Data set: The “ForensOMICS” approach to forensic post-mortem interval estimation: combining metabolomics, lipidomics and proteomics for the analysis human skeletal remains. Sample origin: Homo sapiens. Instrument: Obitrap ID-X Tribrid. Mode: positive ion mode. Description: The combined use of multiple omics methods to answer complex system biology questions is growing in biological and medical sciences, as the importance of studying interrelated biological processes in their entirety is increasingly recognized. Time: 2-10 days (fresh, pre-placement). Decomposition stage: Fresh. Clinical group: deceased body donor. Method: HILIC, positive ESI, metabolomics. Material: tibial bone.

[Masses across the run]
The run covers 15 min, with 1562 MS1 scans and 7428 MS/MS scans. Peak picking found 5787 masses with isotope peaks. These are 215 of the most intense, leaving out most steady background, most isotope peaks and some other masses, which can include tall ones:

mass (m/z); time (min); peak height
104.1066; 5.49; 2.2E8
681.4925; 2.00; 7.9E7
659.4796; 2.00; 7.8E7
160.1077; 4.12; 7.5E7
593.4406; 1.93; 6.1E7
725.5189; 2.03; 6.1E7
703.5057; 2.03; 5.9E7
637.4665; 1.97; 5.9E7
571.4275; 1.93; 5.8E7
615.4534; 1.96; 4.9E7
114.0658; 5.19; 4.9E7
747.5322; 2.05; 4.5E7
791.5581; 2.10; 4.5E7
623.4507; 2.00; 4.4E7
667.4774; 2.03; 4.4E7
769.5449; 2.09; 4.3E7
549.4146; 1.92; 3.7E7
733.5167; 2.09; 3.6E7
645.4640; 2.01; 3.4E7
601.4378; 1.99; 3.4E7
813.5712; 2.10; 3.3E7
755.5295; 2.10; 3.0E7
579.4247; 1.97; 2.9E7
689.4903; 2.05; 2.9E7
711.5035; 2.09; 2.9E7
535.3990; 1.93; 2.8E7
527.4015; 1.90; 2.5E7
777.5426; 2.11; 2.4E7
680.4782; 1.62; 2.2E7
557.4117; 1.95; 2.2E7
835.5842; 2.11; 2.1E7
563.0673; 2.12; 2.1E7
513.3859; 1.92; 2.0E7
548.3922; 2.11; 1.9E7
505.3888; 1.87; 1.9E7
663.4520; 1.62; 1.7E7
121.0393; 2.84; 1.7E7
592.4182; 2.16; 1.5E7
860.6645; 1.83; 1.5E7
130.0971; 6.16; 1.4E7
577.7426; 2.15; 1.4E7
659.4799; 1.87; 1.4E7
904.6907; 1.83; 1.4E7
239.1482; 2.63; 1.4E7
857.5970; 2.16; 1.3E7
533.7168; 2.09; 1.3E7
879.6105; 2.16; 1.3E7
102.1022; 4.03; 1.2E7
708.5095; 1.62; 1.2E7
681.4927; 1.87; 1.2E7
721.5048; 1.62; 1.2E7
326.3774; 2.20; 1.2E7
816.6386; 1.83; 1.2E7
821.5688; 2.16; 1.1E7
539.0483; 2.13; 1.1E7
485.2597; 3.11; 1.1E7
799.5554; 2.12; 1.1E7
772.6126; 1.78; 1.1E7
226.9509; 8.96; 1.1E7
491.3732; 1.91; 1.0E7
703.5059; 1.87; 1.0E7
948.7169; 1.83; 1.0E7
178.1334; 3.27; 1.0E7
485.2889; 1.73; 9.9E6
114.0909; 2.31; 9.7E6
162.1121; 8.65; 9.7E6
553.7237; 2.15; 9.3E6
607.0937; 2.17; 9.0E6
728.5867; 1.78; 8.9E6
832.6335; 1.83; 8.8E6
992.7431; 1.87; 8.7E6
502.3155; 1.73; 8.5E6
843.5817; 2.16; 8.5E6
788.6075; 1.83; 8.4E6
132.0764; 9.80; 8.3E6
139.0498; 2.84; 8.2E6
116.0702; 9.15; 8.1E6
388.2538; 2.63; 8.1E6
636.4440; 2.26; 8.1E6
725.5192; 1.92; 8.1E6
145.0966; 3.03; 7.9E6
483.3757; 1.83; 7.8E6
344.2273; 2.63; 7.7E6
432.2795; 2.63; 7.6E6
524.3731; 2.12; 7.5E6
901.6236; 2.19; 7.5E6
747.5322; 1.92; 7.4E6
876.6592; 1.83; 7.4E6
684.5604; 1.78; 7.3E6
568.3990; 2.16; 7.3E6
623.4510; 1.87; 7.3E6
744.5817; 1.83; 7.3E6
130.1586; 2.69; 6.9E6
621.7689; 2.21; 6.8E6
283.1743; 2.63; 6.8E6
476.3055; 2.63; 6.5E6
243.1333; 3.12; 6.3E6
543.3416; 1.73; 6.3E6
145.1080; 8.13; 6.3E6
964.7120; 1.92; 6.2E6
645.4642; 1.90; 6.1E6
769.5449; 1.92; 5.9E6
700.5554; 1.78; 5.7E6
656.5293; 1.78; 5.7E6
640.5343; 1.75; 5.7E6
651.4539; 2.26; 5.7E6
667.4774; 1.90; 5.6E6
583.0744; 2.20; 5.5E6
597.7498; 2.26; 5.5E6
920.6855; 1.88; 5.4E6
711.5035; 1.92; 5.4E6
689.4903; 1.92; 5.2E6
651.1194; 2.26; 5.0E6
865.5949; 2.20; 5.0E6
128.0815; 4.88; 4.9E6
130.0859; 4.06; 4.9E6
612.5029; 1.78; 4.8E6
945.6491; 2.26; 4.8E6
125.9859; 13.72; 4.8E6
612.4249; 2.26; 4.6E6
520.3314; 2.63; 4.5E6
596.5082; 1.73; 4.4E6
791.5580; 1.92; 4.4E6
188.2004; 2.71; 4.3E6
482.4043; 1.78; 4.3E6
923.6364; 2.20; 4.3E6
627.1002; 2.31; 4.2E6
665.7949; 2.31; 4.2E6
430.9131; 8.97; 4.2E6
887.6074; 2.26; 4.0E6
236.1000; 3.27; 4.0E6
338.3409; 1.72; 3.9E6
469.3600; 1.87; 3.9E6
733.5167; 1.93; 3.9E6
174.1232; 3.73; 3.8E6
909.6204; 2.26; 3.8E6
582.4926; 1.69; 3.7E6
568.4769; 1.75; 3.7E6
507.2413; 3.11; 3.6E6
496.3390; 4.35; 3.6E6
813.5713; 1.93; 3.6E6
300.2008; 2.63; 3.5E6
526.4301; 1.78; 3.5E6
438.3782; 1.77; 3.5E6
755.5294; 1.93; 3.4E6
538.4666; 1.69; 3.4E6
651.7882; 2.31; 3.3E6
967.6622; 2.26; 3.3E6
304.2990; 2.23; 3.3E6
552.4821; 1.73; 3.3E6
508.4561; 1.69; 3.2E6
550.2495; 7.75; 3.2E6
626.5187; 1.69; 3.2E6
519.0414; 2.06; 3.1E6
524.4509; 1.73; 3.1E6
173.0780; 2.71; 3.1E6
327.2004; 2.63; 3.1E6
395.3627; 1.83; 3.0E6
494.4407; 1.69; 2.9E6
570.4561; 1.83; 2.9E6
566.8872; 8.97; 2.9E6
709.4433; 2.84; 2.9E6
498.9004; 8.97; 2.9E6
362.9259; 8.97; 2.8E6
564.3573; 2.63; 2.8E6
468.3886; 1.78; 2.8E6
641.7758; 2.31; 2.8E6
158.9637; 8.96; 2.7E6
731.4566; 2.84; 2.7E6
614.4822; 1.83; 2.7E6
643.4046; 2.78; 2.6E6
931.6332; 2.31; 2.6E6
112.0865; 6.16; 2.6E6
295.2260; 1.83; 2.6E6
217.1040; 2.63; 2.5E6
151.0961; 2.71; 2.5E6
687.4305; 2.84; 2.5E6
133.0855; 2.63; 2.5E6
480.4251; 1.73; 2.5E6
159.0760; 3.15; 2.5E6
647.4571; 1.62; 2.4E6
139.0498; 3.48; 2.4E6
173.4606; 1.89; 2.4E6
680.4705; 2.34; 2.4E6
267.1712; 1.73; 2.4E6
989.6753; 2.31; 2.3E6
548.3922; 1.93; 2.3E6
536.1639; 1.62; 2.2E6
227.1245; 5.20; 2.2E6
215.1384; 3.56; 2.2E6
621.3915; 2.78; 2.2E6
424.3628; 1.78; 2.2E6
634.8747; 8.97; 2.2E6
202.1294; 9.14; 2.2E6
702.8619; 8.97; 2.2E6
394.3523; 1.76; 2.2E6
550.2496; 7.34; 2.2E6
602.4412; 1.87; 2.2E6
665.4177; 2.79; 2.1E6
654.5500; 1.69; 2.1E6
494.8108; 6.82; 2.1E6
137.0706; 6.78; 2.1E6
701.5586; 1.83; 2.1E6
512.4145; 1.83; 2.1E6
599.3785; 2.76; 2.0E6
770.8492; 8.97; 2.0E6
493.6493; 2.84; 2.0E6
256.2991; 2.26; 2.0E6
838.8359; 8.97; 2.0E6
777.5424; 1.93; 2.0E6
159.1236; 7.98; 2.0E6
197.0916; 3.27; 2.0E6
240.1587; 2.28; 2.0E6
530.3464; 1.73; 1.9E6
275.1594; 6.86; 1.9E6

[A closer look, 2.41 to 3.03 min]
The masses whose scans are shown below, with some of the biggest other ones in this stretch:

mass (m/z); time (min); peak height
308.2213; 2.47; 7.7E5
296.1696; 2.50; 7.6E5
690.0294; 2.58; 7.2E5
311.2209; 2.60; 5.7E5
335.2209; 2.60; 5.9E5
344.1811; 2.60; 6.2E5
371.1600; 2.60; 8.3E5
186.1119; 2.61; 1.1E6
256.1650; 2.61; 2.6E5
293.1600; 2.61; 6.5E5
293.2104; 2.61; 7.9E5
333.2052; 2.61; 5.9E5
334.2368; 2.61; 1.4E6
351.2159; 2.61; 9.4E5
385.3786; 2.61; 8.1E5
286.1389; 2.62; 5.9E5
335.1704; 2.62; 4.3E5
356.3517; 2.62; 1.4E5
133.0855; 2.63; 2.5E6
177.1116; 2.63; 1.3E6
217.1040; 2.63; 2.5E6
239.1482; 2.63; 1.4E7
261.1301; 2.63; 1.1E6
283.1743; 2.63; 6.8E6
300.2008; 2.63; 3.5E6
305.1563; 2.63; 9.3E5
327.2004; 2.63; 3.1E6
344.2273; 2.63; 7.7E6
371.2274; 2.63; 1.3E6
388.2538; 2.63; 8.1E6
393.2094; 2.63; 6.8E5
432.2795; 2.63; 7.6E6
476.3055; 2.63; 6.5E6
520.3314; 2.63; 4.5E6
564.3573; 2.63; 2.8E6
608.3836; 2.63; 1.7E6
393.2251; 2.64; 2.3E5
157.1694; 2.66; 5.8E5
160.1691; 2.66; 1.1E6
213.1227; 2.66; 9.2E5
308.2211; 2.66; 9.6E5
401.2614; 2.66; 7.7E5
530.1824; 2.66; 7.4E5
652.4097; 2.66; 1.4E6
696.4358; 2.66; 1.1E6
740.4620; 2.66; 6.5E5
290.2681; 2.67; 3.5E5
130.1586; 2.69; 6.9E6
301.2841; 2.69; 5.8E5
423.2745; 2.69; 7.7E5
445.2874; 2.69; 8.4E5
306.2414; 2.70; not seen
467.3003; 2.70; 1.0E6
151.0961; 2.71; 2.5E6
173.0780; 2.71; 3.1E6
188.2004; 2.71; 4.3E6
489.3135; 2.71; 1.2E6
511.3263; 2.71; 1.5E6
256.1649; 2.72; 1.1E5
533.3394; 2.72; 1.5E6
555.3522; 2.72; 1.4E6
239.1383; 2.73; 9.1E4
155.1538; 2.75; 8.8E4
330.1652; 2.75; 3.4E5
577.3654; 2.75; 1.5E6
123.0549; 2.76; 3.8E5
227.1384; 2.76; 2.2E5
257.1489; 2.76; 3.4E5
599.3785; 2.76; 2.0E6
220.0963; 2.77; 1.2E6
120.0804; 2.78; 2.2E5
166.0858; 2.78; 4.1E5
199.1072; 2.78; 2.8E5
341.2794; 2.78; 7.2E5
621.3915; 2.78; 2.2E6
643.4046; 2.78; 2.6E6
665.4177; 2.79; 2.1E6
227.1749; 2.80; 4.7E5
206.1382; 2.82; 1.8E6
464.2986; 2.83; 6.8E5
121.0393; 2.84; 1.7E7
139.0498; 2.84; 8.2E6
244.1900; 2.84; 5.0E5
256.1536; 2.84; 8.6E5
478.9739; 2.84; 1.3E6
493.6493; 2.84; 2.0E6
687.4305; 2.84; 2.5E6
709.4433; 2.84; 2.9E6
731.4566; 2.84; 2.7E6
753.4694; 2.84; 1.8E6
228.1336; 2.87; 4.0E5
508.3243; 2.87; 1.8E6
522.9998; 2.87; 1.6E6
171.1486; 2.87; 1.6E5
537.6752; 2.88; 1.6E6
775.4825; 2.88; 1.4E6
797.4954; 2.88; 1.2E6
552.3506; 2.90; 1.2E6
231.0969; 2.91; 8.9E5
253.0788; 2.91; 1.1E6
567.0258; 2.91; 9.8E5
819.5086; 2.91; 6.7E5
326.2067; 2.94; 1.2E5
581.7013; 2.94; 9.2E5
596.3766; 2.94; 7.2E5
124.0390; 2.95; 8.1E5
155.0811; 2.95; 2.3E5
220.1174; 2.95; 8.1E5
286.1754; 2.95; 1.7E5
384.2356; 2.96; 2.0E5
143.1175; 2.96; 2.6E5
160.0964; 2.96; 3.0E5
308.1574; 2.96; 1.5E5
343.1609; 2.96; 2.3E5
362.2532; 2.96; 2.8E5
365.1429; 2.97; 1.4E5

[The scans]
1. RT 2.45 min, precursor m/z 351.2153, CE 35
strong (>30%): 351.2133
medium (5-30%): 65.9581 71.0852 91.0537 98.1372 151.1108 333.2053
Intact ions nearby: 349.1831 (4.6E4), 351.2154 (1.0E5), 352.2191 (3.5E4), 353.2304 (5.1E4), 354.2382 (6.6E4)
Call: Likely formula C20H30O5 ([M+H]+, ion C20H31O5+).
Assigned peaks: 351.2133: C20H31O5+ (precursor) | 333.2053: C20H29O4+ (loss of H2O) | 151.1108: C10H15O+ | 91.0537: C7H7+ | 71.0852: C5H11+

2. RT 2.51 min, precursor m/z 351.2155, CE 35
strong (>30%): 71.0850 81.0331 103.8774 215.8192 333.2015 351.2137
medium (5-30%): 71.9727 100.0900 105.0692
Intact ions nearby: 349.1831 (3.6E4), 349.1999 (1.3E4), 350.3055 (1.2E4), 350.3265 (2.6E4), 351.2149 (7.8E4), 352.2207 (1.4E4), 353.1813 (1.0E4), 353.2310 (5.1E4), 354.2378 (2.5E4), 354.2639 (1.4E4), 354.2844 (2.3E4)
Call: A weak lead: FA 20:5;O3, C20H30O5, [M+H]+.

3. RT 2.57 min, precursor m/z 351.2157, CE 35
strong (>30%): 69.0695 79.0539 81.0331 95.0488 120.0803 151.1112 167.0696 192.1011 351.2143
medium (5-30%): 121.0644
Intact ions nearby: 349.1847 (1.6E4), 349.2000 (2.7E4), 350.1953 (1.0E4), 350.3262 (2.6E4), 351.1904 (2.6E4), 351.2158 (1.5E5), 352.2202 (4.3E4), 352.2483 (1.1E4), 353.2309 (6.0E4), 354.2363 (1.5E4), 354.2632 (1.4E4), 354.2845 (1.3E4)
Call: Unassigned.

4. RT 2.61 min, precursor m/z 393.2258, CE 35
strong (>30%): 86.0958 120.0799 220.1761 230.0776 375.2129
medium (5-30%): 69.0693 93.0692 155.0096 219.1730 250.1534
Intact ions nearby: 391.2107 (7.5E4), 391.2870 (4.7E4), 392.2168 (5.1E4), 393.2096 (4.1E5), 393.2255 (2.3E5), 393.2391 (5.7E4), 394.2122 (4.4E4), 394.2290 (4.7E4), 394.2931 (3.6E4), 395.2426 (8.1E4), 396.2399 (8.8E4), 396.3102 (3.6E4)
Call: No confident match or formula. The spectrum may be mixed.

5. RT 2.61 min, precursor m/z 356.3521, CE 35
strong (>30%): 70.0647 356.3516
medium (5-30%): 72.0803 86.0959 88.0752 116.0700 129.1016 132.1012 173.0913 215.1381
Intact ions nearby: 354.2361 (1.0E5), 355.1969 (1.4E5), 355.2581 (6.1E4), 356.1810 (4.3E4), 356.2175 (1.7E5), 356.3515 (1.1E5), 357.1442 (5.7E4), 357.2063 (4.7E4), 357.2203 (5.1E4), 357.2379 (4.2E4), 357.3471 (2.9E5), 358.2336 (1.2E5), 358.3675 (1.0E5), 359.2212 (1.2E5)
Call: Likely formula C22H45NO2 ([M+H]+, ion C22H46NO2+). The spectrum may be mixed.
Assigned peaks: 356.3516: C22H46NO2+ (precursor) | 132.1012: C6H14NO2+ | 116.0700: C5H10NO2+ | 88.0752: C4H10NO+ | 86.0959: C5H12N+ | 72.0803: C4H10N+ | 70.0647: C4H8N+

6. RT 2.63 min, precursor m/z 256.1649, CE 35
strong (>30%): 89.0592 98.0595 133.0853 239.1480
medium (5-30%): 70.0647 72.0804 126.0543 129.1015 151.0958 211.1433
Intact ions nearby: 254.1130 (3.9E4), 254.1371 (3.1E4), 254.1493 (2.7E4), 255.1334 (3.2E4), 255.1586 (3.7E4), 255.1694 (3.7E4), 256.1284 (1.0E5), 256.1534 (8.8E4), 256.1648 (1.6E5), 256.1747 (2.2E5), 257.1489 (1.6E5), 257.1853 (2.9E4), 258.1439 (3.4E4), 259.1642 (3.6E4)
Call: Ion formula probably C12H22N3O3+. Likely class: Carboxylic acids and derivatives. The spectrum may be mixed.
Assigned peaks: 211.1433: C11H19N2O2+ (loss of CH3NO) | 129.1015: C6H13N2O+ | 126.0543: C6H8NO2+ | 98.0595: C5H8NO+ | 72.0804: C4H10N+ | 70.0647: C4H8N+

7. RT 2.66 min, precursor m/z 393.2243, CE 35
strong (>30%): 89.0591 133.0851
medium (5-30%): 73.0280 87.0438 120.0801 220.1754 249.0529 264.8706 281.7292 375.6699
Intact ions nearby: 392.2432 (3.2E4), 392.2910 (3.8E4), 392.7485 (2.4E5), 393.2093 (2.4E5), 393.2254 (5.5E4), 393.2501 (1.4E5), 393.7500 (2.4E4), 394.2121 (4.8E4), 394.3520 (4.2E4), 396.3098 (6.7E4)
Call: Unknown. The spectrum may be mixed.

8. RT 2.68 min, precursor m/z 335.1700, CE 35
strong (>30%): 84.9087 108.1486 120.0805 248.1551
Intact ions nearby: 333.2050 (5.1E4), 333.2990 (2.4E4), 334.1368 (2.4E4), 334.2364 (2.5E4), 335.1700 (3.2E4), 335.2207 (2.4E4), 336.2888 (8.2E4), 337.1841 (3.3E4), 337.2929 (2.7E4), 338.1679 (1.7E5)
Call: Ion formula probably C16H23N4O4+. This scan alone may not settle the call. Much of the strong signal is not assigned to this ion.

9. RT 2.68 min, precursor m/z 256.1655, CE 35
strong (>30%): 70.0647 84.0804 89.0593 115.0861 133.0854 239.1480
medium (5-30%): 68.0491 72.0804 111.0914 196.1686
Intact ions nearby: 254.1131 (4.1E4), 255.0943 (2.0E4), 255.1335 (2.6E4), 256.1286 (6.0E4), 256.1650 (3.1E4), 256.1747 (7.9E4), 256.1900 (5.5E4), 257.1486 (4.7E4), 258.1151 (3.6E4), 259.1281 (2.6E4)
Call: Likely formula C12H21N3O3 ([M+H]+, ion C12H22N3O3+). Likely class: Carboxylic acids and derivatives. This scan alone may not settle the call. The spectrum may be mixed.
Assigned peaks: 115.0861: C5H11N2O+ | 111.0914: C6H11N2+ | 84.0804: C5H10N+ | 72.0804: C4H10N+ | 70.0647: C4H8N+ | 68.0491: C4H6N+

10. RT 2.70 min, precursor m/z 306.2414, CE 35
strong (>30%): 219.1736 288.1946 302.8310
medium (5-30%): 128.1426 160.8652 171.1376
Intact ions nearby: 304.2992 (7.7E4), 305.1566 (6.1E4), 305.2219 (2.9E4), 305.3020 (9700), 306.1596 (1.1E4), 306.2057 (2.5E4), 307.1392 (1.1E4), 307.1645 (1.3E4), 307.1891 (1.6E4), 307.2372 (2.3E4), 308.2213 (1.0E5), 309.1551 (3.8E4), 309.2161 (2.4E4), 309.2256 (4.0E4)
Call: Ion formula C19H32NO2+; adduct and structure open. This scan alone may not settle the call.
Assigned peaks: 219.1736: C15H23O+ (loss of C4H9NO) | 171.1376: C10H19O2+ | 128.1426: C8H18N+

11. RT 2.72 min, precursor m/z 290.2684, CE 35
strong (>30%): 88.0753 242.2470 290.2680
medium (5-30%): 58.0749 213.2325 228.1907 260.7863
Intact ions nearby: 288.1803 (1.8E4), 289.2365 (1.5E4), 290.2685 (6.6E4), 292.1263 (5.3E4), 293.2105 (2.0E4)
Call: Ion formula probably C16H36NO3+.
Ranked candidates for C16H32O3 [M+NH4]+: 16-hydroxypalmitic acid, O=C(O)CCCCCCCCCCCCCCCO 21% | something else 79%
Assigned peaks: 290.2680: C16H36NO3+ (precursor) | 242.2470: C15H32NO+ (loss of CH4O2) | 88.0753: C4H10NO+

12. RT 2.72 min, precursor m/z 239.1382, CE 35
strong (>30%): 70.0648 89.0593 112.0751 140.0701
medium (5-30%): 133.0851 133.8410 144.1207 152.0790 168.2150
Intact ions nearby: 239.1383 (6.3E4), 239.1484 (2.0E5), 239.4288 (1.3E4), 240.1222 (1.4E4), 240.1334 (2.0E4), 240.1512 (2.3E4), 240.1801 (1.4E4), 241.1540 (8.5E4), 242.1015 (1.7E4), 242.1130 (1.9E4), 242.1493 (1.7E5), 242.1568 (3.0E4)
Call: Likely formula C12H18N2O3 ([M+H]+, ion C12H19N2O3+). The spectrum may be mixed.
Ranked candidates for C12H18N2O3 [M+H]+: CC(=O)N1CCCC1C(=O)N1CCCC1C=O 46% | something else 54%
Assigned peaks: 140.0701: C7H10NO2+ (loss of C5H9NO) | 112.0751: C6H10NO+ | 70.0648: C4H8N+

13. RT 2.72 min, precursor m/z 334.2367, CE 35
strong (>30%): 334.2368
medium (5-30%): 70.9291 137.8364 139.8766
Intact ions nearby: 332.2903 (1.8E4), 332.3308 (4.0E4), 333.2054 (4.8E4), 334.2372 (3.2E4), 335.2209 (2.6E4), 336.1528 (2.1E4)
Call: Ion formula probably C20H32NO3+.

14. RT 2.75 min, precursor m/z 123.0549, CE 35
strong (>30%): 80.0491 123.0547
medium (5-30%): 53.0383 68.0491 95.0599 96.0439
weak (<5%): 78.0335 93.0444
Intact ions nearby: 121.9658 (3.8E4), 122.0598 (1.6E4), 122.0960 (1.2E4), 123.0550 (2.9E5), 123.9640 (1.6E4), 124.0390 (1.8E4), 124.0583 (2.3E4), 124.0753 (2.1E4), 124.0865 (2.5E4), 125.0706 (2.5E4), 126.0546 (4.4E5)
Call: Nicotinamide, C6H6N2O, [M+H]+, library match (level 2). SMILES NC(=O)c1cccnc1. (Organoheterocyclic compounds > Pyridines and derivatives).
Assigned peaks: 123.0547: C6H7N2O+ (precursor) | 96.0439: C5H6NO+ (loss of HCN) | 80.0491: C5H6N+ (loss of HNCO) | 78.0335: C5H4N+ (loss of CH3NO) | 68.0491: C4H6N+ (loss of C2HNO) | 53.0383: C4H5+ (loss of C2H2N2O)

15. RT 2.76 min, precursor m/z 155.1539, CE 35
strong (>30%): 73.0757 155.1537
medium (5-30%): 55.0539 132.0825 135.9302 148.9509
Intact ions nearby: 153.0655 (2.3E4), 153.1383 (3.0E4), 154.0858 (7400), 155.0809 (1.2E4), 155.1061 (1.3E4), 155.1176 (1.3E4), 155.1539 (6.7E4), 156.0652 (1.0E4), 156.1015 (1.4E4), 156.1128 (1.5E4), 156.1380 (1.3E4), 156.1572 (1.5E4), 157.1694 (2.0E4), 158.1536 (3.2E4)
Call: Ion formula C9H19N2+; adduct and structure open. Likely class: Organonitrogen compounds.
Assigned peaks: 155.1537: C9H19N2+ (precursor) | 73.0757: C3H9N2+ (loss of C6H10) | 55.0539: C4H7+

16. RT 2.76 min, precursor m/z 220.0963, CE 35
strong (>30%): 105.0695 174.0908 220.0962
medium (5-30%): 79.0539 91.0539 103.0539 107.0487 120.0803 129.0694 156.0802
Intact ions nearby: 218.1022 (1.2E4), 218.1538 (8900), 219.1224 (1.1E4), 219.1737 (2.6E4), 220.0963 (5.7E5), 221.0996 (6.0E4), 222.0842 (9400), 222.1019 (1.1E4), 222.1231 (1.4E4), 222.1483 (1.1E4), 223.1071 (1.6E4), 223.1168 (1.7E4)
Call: Ion formula C12H14NO3+; adduct and structure open. Likely class: Carboxylic acids and derivatives.
Assigned peaks: 220.0962: C12H14NO3+ (precursor) | 174.0908: C11H12NO+ (loss of CH2O2) | 156.0802: C11H10N+ (loss of CH2O2 + H2O) | 129.0694: C10H9+ (loss of C2H5NO3) | 120.0803: C8H10N+ | 107.0487: C7H7O+ | 105.0695: C8H9+ | 103.0539: C8H7+ | 91.0539: C7H7+ | 79.0539: C6H7+

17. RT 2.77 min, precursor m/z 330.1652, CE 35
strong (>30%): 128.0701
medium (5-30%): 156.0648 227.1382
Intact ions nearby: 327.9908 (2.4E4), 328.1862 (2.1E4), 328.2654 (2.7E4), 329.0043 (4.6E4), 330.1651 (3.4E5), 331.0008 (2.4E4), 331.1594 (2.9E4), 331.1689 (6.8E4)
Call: Likely formula C14H23N3O6 ([M+H]+, ion C14H24N3O6+).
Assigned peaks: 227.1382: C11H19N2O3+ | 156.0648: C7H10NO3+ | 128.0701: C6H10NO2+

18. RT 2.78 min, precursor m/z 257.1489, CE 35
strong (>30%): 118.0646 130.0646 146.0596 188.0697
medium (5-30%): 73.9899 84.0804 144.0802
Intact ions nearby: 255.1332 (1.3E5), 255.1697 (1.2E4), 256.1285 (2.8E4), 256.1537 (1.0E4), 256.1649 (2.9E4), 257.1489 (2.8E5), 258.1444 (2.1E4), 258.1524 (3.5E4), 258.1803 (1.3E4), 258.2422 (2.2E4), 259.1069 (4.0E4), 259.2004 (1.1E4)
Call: Ion formula probably C12H21N2O4+.
Assigned peaks: 146.0596: C9H8NO+ | 144.0802: C10H10N+ | 130.0646: C9H8N+ | 118.0646: C8H8N+ | 84.0804: C5H10N+

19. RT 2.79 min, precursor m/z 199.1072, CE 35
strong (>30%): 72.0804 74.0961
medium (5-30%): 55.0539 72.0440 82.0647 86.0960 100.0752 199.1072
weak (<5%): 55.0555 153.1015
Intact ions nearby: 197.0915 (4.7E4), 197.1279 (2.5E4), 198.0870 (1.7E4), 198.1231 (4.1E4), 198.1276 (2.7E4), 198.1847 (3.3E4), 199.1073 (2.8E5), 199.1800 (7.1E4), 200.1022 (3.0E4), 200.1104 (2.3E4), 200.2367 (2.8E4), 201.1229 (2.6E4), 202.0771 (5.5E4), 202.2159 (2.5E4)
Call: Ion formula C9H15N2O3+; adduct and structure open.
Assigned peaks: 199.1072: C9H15N2O3+ (precursor) | 153.1015: C8H13N2O+ (loss of CH2O2) | 100.0752: C5H10NO+ (loss of C4H5NO2) | 86.0960: C5H12N+ | 82.0647: C5H8N+ | 74.0961: C4H12N+ | 72.0804: C4H10N+ | 72.0440: C3H6NO+ | 55.0539: C4H7+

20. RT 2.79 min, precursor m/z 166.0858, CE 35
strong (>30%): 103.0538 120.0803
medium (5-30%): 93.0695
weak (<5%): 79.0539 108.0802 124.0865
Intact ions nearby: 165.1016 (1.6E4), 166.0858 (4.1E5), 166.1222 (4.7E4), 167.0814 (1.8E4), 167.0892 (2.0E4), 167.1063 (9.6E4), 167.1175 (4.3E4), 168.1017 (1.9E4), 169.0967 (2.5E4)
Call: Level 2: Phenylalanine | C9H11NO2 | [M+H]+ | c1ccc(CC(N)C(=O)O)cc1.
Assigned peaks: 120.0803: C8H10N+ phenylalanine immonium | 103.0538: C8H7+ (loss of CH5NO2) | 93.0695: C7H9+ (*Cc1ccccc1) | 79.0539: C6H7+ (*c1ccccc1)

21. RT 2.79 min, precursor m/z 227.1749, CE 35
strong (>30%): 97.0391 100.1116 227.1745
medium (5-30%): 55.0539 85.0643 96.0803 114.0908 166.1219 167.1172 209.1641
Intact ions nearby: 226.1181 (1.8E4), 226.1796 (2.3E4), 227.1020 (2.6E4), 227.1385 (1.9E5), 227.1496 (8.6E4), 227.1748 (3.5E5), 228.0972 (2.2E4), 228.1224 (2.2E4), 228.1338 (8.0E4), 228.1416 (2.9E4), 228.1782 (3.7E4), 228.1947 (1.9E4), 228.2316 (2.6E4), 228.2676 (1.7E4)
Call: Ion formula C12H23N2O2+; adduct and structure open.
Assigned peaks: 227.1745: C12H23N2O2+ (precursor) | 209.1641: C12H21N2O+ (loss of H2O) | 167.1172: C9H15N2O+ (loss of C3H8O) | 166.1219: C10H16NO+ (loss of C2H7NO) | 114.0908: C6H12NO+ | 100.1116: C6H14N+ | 97.0391: C4H5N2O+ | 96.0803: C6H10N+ | 85.0643: C5H9O+ | 55.0539: C4H7+

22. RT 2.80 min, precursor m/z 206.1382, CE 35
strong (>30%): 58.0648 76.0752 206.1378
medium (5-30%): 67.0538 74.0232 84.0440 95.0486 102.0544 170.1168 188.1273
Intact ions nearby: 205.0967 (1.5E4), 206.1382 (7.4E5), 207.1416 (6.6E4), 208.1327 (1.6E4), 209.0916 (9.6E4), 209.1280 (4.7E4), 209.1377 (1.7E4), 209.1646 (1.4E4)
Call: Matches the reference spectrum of Dexpanthenol. Formula C9H19NO4, ion [M+H]+, structure CC(C)(CO)C(O)C(=O)NCCCO.
Assigned peaks: 206.1378: C9H20NO4+ (precursor) | 188.1273: C9H18NO3+ (loss of H2O) | 170.1168: C9H16NO2+ (loss of 2 H2O) | 102.0544: C4H8NO2+ (*C(=O)NCCCO) | 95.0486: C6H7O+ | 84.0440: C4H6NO+ | 76.0752: C3H10NO+ | 74.0232: C2H4NO2+ | 67.0538: C5H7+ | 58.0648: C3H8N+

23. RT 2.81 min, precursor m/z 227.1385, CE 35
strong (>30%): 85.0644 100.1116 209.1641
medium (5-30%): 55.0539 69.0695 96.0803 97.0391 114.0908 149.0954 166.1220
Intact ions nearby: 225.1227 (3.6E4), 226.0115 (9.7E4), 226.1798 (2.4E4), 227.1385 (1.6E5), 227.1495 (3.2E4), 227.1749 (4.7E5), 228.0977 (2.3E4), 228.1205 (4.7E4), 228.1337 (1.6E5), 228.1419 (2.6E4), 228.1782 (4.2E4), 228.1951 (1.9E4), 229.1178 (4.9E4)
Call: Comes out with scan 17, whose fragments include this mass, so it may be a piece formed before the scan. From this scan alone: Likely formula C11H18N2O3 ([M+H]+, ion C11H19N2O3+).
Assigned peaks: 166.1220: C10H16NO+ (loss of CH3NO2) | 149.0954: C10H13O+ (loss of CH6N2O2) | 114.0908: C6H12NO+ | 100.1116: C6H14N+ | 97.0391: C4H5N2O+ | 96.0803: C6H10N+ | 85.0644: C5H9O+ | 69.0695: C5H9+ | 55.0539: C4H7+

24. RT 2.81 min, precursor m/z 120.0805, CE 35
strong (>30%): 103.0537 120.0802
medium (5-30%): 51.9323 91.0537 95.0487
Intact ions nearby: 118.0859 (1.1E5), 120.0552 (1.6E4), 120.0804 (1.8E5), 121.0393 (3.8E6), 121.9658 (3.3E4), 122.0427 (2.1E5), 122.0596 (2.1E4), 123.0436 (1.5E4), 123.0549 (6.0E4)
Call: Comes out with scan 20, which has this ion among its fragments, so it may be a piece broken off in the ion source. Without that clue: Ion formula C8H10N+; adduct and structure open. Possibly formed in the source.
Assigned peaks: 120.0802: C8H10N+ (precursor) | 103.0537: C8H7+ (loss of NH3) | 91.0537: C7H7+ (loss of CH3N)

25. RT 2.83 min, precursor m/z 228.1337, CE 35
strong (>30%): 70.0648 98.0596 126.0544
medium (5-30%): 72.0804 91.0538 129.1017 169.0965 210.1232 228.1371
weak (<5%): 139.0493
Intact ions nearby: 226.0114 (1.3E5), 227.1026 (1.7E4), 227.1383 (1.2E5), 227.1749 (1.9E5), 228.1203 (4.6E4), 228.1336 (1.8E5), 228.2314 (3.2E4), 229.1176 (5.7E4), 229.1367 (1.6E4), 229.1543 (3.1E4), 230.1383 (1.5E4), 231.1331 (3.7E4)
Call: Likely formula C10H17N3O3 ([M+H]+, ion C10H18N3O3+). Likely class: Carboxylic acids and derivatives.
Ranked candidates for C10H17N3O3 [M+H]+: CNC(=O)C(C)NC(=O)C1CCCN1C=O (in silico) 20% | something else 80%
Assigned peaks: 210.1232: C10H16N3O2+ (loss of H2O) | 169.0965: C8H13N2O2+ (loss of C2H5NO) | 139.0493: C6H7N2O2+ (loss of C4H11NO) | 129.1017: C6H13N2O+ (loss of C4H5NO2) | 126.0544: C6H8NO2+ | 98.0596: C5H8NO+ | 91.0538: C7H7+ | 72.0804: C4H10N+ | 70.0648: C4H8N+

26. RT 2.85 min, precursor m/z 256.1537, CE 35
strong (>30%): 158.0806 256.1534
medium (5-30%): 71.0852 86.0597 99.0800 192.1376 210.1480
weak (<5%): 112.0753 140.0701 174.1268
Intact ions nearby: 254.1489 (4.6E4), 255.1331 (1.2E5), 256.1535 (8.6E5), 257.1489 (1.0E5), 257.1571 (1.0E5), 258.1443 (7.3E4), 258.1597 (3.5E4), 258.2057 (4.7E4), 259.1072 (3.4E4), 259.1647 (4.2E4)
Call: Likely formula C13H21NO4 ([M+H]+, ion C13H22NO4+).
Assigned peaks: 256.1534: C13H22NO4+ (precursor) | 210.1480: C12H20NO2+ (loss of CH2O2) | 192.1376: C12H18NO+ (loss of CH2O2 + H2O) | 174.1268: C12H16N+ | 158.0806: C7H12NO3+ (loss of C6H10O) | 140.0701: C7H10NO2+ | 112.0753: C6H10NO+ | 99.0800: C6H11O+ | 86.0597: C4H8NO+ | 71.0852: C5H11+

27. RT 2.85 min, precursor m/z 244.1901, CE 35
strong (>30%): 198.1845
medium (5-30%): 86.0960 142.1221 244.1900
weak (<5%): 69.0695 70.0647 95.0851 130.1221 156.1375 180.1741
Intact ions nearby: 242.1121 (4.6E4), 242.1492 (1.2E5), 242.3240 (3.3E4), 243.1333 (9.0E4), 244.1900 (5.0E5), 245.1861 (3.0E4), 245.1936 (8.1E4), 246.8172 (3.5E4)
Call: Likely formula C13H25NO3 ([M+H]+, ion C13H26NO3+).
Assigned peaks: 244.1900: C13H26NO3+ (precursor) | 198.1845: C12H24NO+ (loss of CH2O2) | 142.1221: C8H16NO+ | 130.1221: C7H16NO+ | 95.0851: C7H11+ | 86.0960: C5H12N+ | 69.0695: C5H9+

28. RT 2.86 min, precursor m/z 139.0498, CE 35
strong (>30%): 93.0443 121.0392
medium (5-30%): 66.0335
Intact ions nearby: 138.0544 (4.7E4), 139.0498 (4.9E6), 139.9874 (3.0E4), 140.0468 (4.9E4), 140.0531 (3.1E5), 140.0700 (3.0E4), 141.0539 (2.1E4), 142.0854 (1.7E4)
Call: [M+H]+ of C6H6N2O2; probably Urocanic acid, O=C(O)C=Cc1cnc[nH]1 or a near isomer. Likely class: Azoles.
Ranked candidates for C6H6N2O2 [M+H]+: Urocanic acid, O=C(O)C=Cc1cnc[nH]1 20% | something else 80%
Assigned peaks: 121.0392: C6H5N2O+ (loss of H2O) | 93.0443: C5H5N2+ (loss of CH2O2) | 66.0335: C4H4N+ (loss of C2H3NO2)

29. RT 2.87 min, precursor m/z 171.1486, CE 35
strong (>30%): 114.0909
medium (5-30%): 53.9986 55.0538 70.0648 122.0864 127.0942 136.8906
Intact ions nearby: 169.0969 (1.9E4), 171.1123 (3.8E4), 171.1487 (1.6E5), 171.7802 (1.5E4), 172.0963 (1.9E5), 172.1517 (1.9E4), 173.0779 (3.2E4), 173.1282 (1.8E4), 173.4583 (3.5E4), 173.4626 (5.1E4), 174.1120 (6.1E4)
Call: Ion formula C9H19N2O+; adduct and structure open.
Ranked candidates for C9H18N2O [M+H]+: 1,3-bis(prop-2-enylamino)propan-2-ol, C=CCNCC(O)CNCC=C 9% | CNCCCCC(=O)NC1CC1 (in silico) 6% | something else 85%
Assigned peaks: 114.0909: C6H12NO+ (loss of C3H7N) | 70.0648: C4H8N+ | 55.0538: C4H7+

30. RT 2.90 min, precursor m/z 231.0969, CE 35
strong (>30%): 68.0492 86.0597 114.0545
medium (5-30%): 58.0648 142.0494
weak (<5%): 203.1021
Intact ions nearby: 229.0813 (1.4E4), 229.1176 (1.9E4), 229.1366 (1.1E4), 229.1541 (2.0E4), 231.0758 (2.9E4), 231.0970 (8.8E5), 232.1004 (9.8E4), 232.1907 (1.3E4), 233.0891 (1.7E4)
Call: Likely formula C9H14N2O5 ([M+H]+, ion C9H15N2O5+). Likely class: Carboxylic acids and derivatives.
Ranked candidates for C9H14N2O5 [M+H]+: COC(=O)CNC(=O)C1CC(O)CN1C=O (in silico) 15% | CC(NC(=O)C1CC(O)CN1C=O)C(=O)O (in silico) 3% | something else 82%
Assigned peaks: 142.0494: C6H8NO3+ (loss of C3H7NO2) | 114.0545: C5H8NO2+ | 86.0597: C4H8NO+ | 68.0492: C4H6N+ | 58.0648: C3H8N+

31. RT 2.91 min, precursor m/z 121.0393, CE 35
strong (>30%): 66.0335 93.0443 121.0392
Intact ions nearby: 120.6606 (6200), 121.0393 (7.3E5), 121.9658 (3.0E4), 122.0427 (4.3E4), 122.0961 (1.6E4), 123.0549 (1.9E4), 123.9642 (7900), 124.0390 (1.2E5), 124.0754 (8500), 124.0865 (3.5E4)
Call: Elutes with scan 28, and the two masses fit one molecule, C6H6N2O2, as [M+H]+ there and [M+H-H2O]+ here. So this ion is probably C6H5N2O+.
Assigned peaks: 121.0392: C6H5N2O+ (precursor) | 93.0443: C5H5N2+ (loss of CO) | 66.0335: C4H4N+ (loss of C2HNO)

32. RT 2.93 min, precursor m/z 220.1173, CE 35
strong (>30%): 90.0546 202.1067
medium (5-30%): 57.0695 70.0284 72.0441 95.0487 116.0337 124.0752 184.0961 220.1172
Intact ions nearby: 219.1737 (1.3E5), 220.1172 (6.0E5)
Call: [M+H]+, C9H17NO5, CC(C)(CO)C(O)C(=O)NCCC(=O)O, pantothenic acid [level 2]. Compound class: Organooxygen compounds.
Assigned peaks: 220.1172: C9H18NO5+ (precursor) | 202.1067: C9H16NO4+ (loss of H2O) | 184.0961: C9H14NO3+ (loss of 2 H2O) | 124.0752: C7H10NO+ | 116.0337: C4H6NO3+ (*C(=O)NCCC(=O)O) | 95.0487: C6H7O+ | 90.0546: C3H8NO2+ | 72.0441: C3H6NO+ | 70.0284: C3H4NO+ | 57.0695: C4H9+

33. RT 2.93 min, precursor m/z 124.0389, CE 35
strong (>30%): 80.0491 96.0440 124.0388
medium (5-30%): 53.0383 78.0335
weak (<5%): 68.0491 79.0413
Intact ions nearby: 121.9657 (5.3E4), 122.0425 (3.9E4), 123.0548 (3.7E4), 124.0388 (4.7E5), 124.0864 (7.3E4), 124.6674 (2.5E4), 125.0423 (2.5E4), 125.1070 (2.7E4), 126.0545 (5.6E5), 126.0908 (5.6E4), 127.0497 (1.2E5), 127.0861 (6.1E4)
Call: Level 2: nicotinic acid | C6H5NO2 | [M+H]+ | C(=O)(O)c1cccnc1 Could also be Isonicotinic acid (O=C(O)c1ccncc1). Class: Pyridines and derivatives.
Assigned peaks: 124.0388: C6H6NO2+ (precursor) | 96.0440: C5H6NO+ (loss of CO) | 80.0491: C5H6N+ (loss of CO2) | 78.0335: C5H4N+ (loss of CH2O2) | 68.0491: C4H6N+ (loss of C2O2) | 53.0383: C4H5+ (loss of C2HNO2)

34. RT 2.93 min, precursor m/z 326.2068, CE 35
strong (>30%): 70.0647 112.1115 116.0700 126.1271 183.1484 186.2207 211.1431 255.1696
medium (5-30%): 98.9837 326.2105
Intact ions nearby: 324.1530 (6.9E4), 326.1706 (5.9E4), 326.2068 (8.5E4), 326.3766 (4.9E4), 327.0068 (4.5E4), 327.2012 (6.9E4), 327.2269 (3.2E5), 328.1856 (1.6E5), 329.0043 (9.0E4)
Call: Formula candidates: C16H28N3O4+, score 0.87. The first would be C16H27N3O4 as [M+H]+. Assuming C16H28N3O4+: fragment formulas: 255.1696 C13H23N2O3+, 211.1431 C11H19N2O2+, 183.1484 C10H19N2O+, 126.1271 C8H16N+, 116.0700 C5H10NO2+, 112.1115 C7H14N+, 70.0647 C4H8N+. The spectrum may be mixed.

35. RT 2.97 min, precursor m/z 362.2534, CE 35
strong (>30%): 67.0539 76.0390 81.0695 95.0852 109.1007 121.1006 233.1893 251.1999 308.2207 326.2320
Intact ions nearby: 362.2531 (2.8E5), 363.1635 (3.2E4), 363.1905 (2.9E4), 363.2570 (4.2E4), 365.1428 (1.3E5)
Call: Likely formula C18H35NO6 ([M+H]+, ion C18H36NO6+).
Ranked candidates for C18H35NO6 [M+H]+: O=C(O)CNC(=O)CCCCCCCC(O)C(O)CCCCCCO (in silico) 16% | something else 84%
Assigned peaks: 326.2320: C18H32NO4+ (loss of 2 H2O) | 308.2207: C18H30NO3+ (loss of 3 H2O) | 251.1999: C16H27O2+ | 233.1893: C16H25O+ | 121.1006: C9H13+ | 109.1007: C8H13+ | 95.0852: C7H11+ | 81.0695: C6H9+ | 76.0390: C2H6NO2+ | 67.0539: C5H7+

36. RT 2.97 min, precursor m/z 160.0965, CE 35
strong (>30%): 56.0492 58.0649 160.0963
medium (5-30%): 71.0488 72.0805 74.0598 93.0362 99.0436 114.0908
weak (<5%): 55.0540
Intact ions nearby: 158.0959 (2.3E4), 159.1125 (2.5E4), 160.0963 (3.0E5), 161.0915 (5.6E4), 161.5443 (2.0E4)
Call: Likely formula C7H13NO3 ([M+H]+, ion C7H14NO3+).
Assigned peaks: 160.0963: C7H14NO3+ (precursor) | 114.0908: C6H12NO+ (loss of CH2O2) | 99.0436: C5H7O2+ (loss of C2H7NO) | 74.0598: C3H8NO+ (loss of C4H6O2) | 72.0805: C4H10N+ (loss of C3H4O3) | 71.0488: C4H7O+ (loss of C3H7NO2) | 58.0649: C3H8N+ | 56.0492: C3H6N+ | 55.0540: C4H7+

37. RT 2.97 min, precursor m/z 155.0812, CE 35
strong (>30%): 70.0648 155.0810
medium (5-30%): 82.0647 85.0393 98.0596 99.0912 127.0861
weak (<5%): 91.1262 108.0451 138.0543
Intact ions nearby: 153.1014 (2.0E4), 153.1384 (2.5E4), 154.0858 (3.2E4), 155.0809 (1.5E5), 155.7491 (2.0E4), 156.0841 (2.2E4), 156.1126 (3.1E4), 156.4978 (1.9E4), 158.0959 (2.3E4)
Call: Ion formula C7H11N2O2+; adduct and structure open. Likely class: Carboxylic acids and derivatives.
Assigned peaks: 155.0810: C7H11N2O2+ (precursor) | 138.0543: C7H8NO2+ (loss of NH3) | 127.0861: C6H11N2O+ (loss of CO) | 99.0912: C5H11N2+ (loss of C2O2) | 98.0596: C5H8NO+ (loss of C2H3NO) | 85.0393: C3H5N2O+ (loss of C4H6O) | 82.0647: C5H8N+ (loss of C2H3NO2) | 70.0648: C4H8N+ (loss of C3H3NO2)

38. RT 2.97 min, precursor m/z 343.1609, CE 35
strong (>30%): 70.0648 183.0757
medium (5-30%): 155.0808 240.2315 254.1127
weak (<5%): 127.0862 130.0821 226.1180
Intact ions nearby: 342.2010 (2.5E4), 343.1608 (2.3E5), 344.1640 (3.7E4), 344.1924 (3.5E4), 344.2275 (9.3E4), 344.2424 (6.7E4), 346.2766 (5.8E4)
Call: Ion formula C14H23N4O6+; adduct and structure open.
Assigned peaks: 254.1127: C11H16N3O4+ (loss of C3H7NO2) | 226.1180: C10H16N3O3+ | 183.0757: C8H11N2O3+ | 155.0808: C7H11N2O2+ | 127.0862: C6H11N2O+ | 70.0648: C4H8N+

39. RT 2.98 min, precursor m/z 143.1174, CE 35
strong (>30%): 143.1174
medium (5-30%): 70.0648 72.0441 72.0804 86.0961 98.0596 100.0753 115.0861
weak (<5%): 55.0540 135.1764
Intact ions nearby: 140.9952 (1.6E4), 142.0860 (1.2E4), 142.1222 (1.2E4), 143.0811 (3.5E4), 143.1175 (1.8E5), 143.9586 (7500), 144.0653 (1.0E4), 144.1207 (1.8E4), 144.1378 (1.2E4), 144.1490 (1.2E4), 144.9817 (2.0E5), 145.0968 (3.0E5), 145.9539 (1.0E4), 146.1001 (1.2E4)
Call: Ion formula C7H15N2O+; adduct and structure open.
Assigned peaks: 143.1174: C7H15N2O+ (precursor) | 115.0861: C5H11N2O+ (loss of C2H4) | 100.0753: C5H10NO+ (loss of C2H5N) | 98.0596: C5H8NO+ (loss of C2H7N) | 86.0961: C5H12N+ (loss of C2H3NO) | 72.0804: C4H10N+ (loss of C3H5NO) | 72.0441: C3H6NO+ (loss of C4H9N) | 70.0648: C4H8N+ (loss of C3H7NO) | 55.0540: C4H7+ (loss of C3H8N2O)

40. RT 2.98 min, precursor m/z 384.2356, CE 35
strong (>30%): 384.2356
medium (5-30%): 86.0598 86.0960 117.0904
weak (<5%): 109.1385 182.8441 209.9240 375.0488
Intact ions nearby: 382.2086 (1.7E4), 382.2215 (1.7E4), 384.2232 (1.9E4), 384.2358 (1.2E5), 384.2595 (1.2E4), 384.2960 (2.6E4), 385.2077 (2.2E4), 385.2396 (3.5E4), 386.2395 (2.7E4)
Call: Elutes with scan 35, and the two masses fit one molecule, C18H35NO6, as [M+H]+ there and [M+Na]+ here. Without that clue: No confident match or formula.

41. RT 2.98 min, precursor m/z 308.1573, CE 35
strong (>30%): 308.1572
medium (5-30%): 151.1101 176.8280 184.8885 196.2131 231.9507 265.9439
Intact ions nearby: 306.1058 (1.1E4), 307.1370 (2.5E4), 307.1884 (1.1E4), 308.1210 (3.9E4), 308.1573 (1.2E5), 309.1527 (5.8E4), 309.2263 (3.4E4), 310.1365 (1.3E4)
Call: Ion formula C13H23N3NaO4+; adduct and structure open. This ion alone may not settle the call.

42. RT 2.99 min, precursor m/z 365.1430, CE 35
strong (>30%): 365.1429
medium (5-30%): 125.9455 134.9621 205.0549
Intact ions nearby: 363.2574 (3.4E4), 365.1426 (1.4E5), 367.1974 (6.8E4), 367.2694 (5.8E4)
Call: Ion formula probably C14H22N4NaO6+. This ion alone may not settle the call.

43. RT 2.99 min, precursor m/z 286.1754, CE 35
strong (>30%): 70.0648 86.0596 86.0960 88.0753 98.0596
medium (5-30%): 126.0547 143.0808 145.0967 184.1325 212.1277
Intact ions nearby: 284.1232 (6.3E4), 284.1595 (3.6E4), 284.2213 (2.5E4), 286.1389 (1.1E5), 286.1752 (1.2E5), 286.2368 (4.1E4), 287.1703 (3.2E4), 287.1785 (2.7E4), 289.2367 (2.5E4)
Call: Likely formula C13H23N3O4 ([M+H]+, ion C13H24N3O4+). The spectrum may be mixed.
Assigned peaks: 212.1277: C11H18NO3+ (loss of C2H6N2O) | 184.1325: C10H18NO2+ | 145.0967: C6H13N2O2+ | 143.0808: C6H11N2O2+ | 126.0547: C6H8NO2+ | 98.0596: C5H8NO+ | 88.0753: C4H10NO+ | 86.0960: C5H12N+ | 86.0596: C4H8NO+ | 70.0648: C4H8N+

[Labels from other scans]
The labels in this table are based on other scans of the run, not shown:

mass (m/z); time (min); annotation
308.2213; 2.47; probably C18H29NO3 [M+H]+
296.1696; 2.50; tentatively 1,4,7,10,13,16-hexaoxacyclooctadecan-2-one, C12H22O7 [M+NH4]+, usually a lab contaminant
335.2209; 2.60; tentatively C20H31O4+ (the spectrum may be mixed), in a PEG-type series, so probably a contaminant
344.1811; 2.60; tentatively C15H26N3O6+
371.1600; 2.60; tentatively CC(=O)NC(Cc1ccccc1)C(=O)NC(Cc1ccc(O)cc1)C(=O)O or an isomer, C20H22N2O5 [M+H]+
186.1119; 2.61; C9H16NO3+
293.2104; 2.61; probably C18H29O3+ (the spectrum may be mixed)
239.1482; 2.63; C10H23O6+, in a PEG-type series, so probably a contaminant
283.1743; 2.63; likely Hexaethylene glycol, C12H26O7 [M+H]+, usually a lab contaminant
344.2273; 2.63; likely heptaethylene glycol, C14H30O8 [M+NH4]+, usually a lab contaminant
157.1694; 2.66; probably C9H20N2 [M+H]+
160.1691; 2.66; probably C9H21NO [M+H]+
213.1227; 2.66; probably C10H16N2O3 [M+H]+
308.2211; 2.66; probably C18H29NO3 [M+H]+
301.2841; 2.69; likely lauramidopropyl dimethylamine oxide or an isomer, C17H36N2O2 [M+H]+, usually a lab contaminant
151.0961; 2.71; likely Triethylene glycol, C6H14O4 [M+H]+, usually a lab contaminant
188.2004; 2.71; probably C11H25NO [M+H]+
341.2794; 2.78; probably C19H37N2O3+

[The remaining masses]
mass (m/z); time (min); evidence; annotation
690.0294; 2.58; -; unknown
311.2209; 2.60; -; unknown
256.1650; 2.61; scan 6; tentatively C12H22N3O3+ (the spectrum may be mixed)
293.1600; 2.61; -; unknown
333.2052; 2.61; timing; probably [M+H-H2O]+ of the molecule that gives 351.2159 (tentatively FA 20:5;O3)
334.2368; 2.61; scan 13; tentatively C20H32NO3+
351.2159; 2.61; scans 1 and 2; tentatively FA 20:5;O3, C20H30O5 [M+H]+
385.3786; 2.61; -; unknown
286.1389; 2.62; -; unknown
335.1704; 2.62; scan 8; tentatively C16H23N4O4+ (the spectrum may be mixed)
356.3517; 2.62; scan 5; probably C22H45NO2 [M+H]+ (the spectrum may be mixed)
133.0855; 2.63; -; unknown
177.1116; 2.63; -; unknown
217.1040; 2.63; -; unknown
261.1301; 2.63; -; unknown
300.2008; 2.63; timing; probably [M+NH4]+ of the molecule that gives 283.1743 (likely Hexaethylene glycol), usually a lab contaminant
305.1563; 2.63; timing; probably [M+Na]+ of the molecule that gives 283.1743 (likely Hexaethylene glycol), usually a lab contaminant
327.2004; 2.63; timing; probably [M+H]+ of the molecule that gives 344.2273 (likely heptaethylene glycol), usually a lab contaminant
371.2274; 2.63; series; probably a PEG-type polymer or detergent, in a series with steps of C2H4O
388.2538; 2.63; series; probably a PEG-type polymer or detergent, in a series with steps of C2H4O
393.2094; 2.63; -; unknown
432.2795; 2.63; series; probably a PEG-type polymer or detergent, in a series with steps of C2H4O
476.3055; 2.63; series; probably a PEG-type polymer or detergent, in a series with steps of C2H4O
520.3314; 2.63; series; probably a PEG-type polymer or detergent, in a series with steps of C2H4O
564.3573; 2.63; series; probably a PEG-type polymer or detergent, in a series with steps of C2H4O
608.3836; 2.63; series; probably a PEG-type polymer or detergent, in a series with steps of C2H4O
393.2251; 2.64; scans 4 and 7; unknown
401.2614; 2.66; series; probably a PEG-type polymer or detergent, in a series with steps of C2H4O
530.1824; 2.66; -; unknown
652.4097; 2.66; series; probably a PEG-type polymer or detergent, in a series with steps of C2H4O
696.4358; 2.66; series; probably a PEG-type polymer or detergent, in a series with steps of C2H4O
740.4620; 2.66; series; probably a PEG-type polymer or detergent, in a series with steps of C2H4O
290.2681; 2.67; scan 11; tentatively C16H36NO3+
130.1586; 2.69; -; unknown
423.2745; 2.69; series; probably a PEG-type polymer or detergent, in a series with steps of C2H4O
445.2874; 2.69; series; probably a PEG-type polymer or detergent, in a series with steps of C2H4O
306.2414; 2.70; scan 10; probably C19H32NO2+ (not in the survey scan, so doubtful)
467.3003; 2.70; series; probably a PEG-type polymer or detergent, in a series with steps of C2H4O
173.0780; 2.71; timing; probably [M+Na]+ of the molecule that gives 151.0961 (likely Triethylene glycol), usually a lab contaminant
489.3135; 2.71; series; probably a PEG-type polymer or detergent, in a series with steps of C2H4O
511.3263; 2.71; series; probably a PEG-type polymer or detergent, in a series with steps of C2H4O
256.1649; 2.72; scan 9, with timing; probably [M+NH4]+ of the molecule that gives 239.1383 (C12H18N2O3)
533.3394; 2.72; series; probably a PEG-type polymer or detergent, in a series with steps of C2H4O
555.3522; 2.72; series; probably a PEG-type polymer or detergent, in a series with steps of C2H4O
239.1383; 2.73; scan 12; probably C12H18N2O3 [M+H]+ (the spectrum may be mixed)
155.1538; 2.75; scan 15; C9H19N2+
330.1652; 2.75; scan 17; probably C14H23N3O6 [M+H]+
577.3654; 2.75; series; probably a PEG-type polymer or detergent, in a series with steps of C2H4O
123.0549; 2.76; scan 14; putatively Nicotinamide, C6H6N2O [M+H]+
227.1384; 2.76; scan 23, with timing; C11H19N2O3+, probably an in-source fragment of the molecule that gives 330.1652 (C14H23N3O6)
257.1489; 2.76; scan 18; tentatively C12H21N2O4+
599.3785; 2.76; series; probably a PEG-type polymer or detergent, in a series with steps of C2H4O
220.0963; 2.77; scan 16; C12H14NO3+
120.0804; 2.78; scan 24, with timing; C8H10N+, probably an in-source fragment of the molecule that gives 166.0858 (putatively Phenylalanine)
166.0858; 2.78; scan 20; putatively Phenylalanine, C9H11NO2 [M+H]+
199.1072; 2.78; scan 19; C9H15N2O3+
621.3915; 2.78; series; probably a PEG-type polymer or detergent, in a series with steps of C2H4O
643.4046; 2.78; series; probably a PEG-type polymer or detergent, in a series with steps of C2H4O
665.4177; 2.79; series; probably a PEG-type polymer or detergent, in a series with steps of C2H4O
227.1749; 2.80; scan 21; C12H23N2O2+
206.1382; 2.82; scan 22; putatively Dexpanthenol, C9H19NO4 [M+H]+
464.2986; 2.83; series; probably a PEG-type polymer or detergent, in a series with steps of C2H4O
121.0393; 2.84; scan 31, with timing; probably [M+H-H2O]+ of the molecule that gives 139.0498 (likely Urocanic acid or an isomer)
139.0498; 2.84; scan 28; likely Urocanic acid or an isomer, C6H6N2O2 [M+H]+
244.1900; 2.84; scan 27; probably C13H25NO3 [M+H]+
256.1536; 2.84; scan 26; probably C13H21NO4 [M+H]+
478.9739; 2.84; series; probably a PEG-type polymer or detergent, in a series with steps of C2H4O
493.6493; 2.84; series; probably a PEG-type polymer or detergent, in a series with steps of C2H4O
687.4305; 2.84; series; probably a PEG-type polymer or detergent, in a series with steps of C2H4O
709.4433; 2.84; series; probably a PEG-type polymer or detergent, in a series with steps of C2H4O
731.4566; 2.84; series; probably a PEG-type polymer or detergent, in a series with steps of C2H4O
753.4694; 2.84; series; probably a PEG-type polymer or detergent, in a series with steps of C2H4O
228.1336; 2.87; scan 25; probably C10H17N3O3 [M+H]+
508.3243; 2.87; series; probably a PEG-type polymer or detergent, in a series with steps of C2H4O
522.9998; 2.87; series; probably a PEG-type polymer or detergent, in a series with steps of C2H4O
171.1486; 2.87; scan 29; C9H19N2O+
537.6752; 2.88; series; probably a PEG-type polymer or detergent, in a series with steps of C2H4O
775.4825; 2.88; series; probably a PEG-type polymer or detergent, in a series with steps of C2H4O
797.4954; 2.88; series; probably a PEG-type polymer or detergent, in a series with steps of C2H4O
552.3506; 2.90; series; probably a PEG-type polymer or detergent, in a series with steps of C2H4O
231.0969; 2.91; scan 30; probably C9H14N2O5 [M+H]+
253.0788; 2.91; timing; probably [M+Na]+ of the molecule that gives 231.0969 (C9H14N2O5)
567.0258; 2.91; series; probably a PEG-type polymer or detergent, in a series with steps of C2H4O
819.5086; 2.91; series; probably a PEG-type polymer or detergent, in a series with steps of C2H4O
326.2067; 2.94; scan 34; unknown
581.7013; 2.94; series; probably a PEG-type polymer or detergent, in a series with steps of C2H4O
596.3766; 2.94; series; probably a PEG-type polymer or detergent, in a series with steps of C2H4O
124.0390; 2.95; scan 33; putatively nicotinic acid or an isomer, C6H5NO2 [M+H]+
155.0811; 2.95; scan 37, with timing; C7H11N2O2+, probably an in-source fragment of the molecule that gives 343.1609 (C14H23N4O6+)
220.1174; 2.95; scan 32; putatively pantothenic acid, C9H17NO5 [M+H]+
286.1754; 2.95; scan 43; probably C13H23N3O4 [M+H]+ (the spectrum may be mixed)
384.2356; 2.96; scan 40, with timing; probably [M+Na]+ of the molecule that gives 362.2532 (C18H35NO6)
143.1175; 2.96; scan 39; C7H15N2O+
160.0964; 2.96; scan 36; probably C7H13NO3 [M+H]+
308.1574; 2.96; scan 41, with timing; probably [M+Na]+ of the molecule that gives 286.1754 (C13H23N3O4)
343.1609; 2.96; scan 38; C14H23N4O6+
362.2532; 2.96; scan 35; probably C18H35NO6 [M+H]+
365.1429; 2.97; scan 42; tentatively C14H22N4NaO6+

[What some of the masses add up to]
- At 2.61 min, 2 masses probably come from one molecule, tentatively FA 20:5;O3 (C20H30O5): 351.2159 [M+H]+ and 333.2052 [M+H-H2O]+.
- At 2.63 min, 2 masses probably come from one molecule, likely heptaethylene glycol (C14H30O8), usually a lab contaminant: 344.2273 [M+NH4]+ and 327.2004 [M+H]+.
- At 2.63 min, 3 masses probably come from one molecule, likely Hexaethylene glycol (C12H26O7), usually a lab contaminant: 283.1743 [M+H]+, 305.1563 [M+Na]+ and 300.2008 [M+NH4]+.
- At 2.71 min, 2 masses probably come from one molecule, likely Triethylene glycol (C6H14O4), usually a lab contaminant: 151.0961 [M+H]+ and 173.0780 [M+Na]+.
- At 2.73 min, 2 masses probably come from one molecule, C12H18N2O3: 239.1383 [M+H]+ and 256.1649 [M+NH4]+.
- At 2.75 min, 2 masses probably come from one molecule, C14H23N3O6: 330.1652 [M+H]+ and 227.1384 fragment.
- At 2.78 min, 2 masses probably come from one molecule, putatively Phenylalanine (C9H11NO2): 166.0858 [M+H]+ and 120.0804 fragment.
- At 2.84 min, 2 masses probably come from one molecule, likely Urocanic acid or an isomer (C6H6N2O2): 139.0498 [M+H]+ and 121.0393 [M+H-H2O]+.
- At 2.91 min, 2 masses probably come from one molecule, C9H14N2O5: 231.0969 [M+H]+ and 253.0788 [M+Na]+.
- At 2.95 min, 2 masses probably come from one molecule, C13H23N3O4: 286.1754 [M+H]+ and 308.1574 [M+Na]+.
- At 2.96 min, 2 masses probably come from one molecule, C18H35NO6: 362.2532 [M+H]+ and 384.2356 [M+Na]+.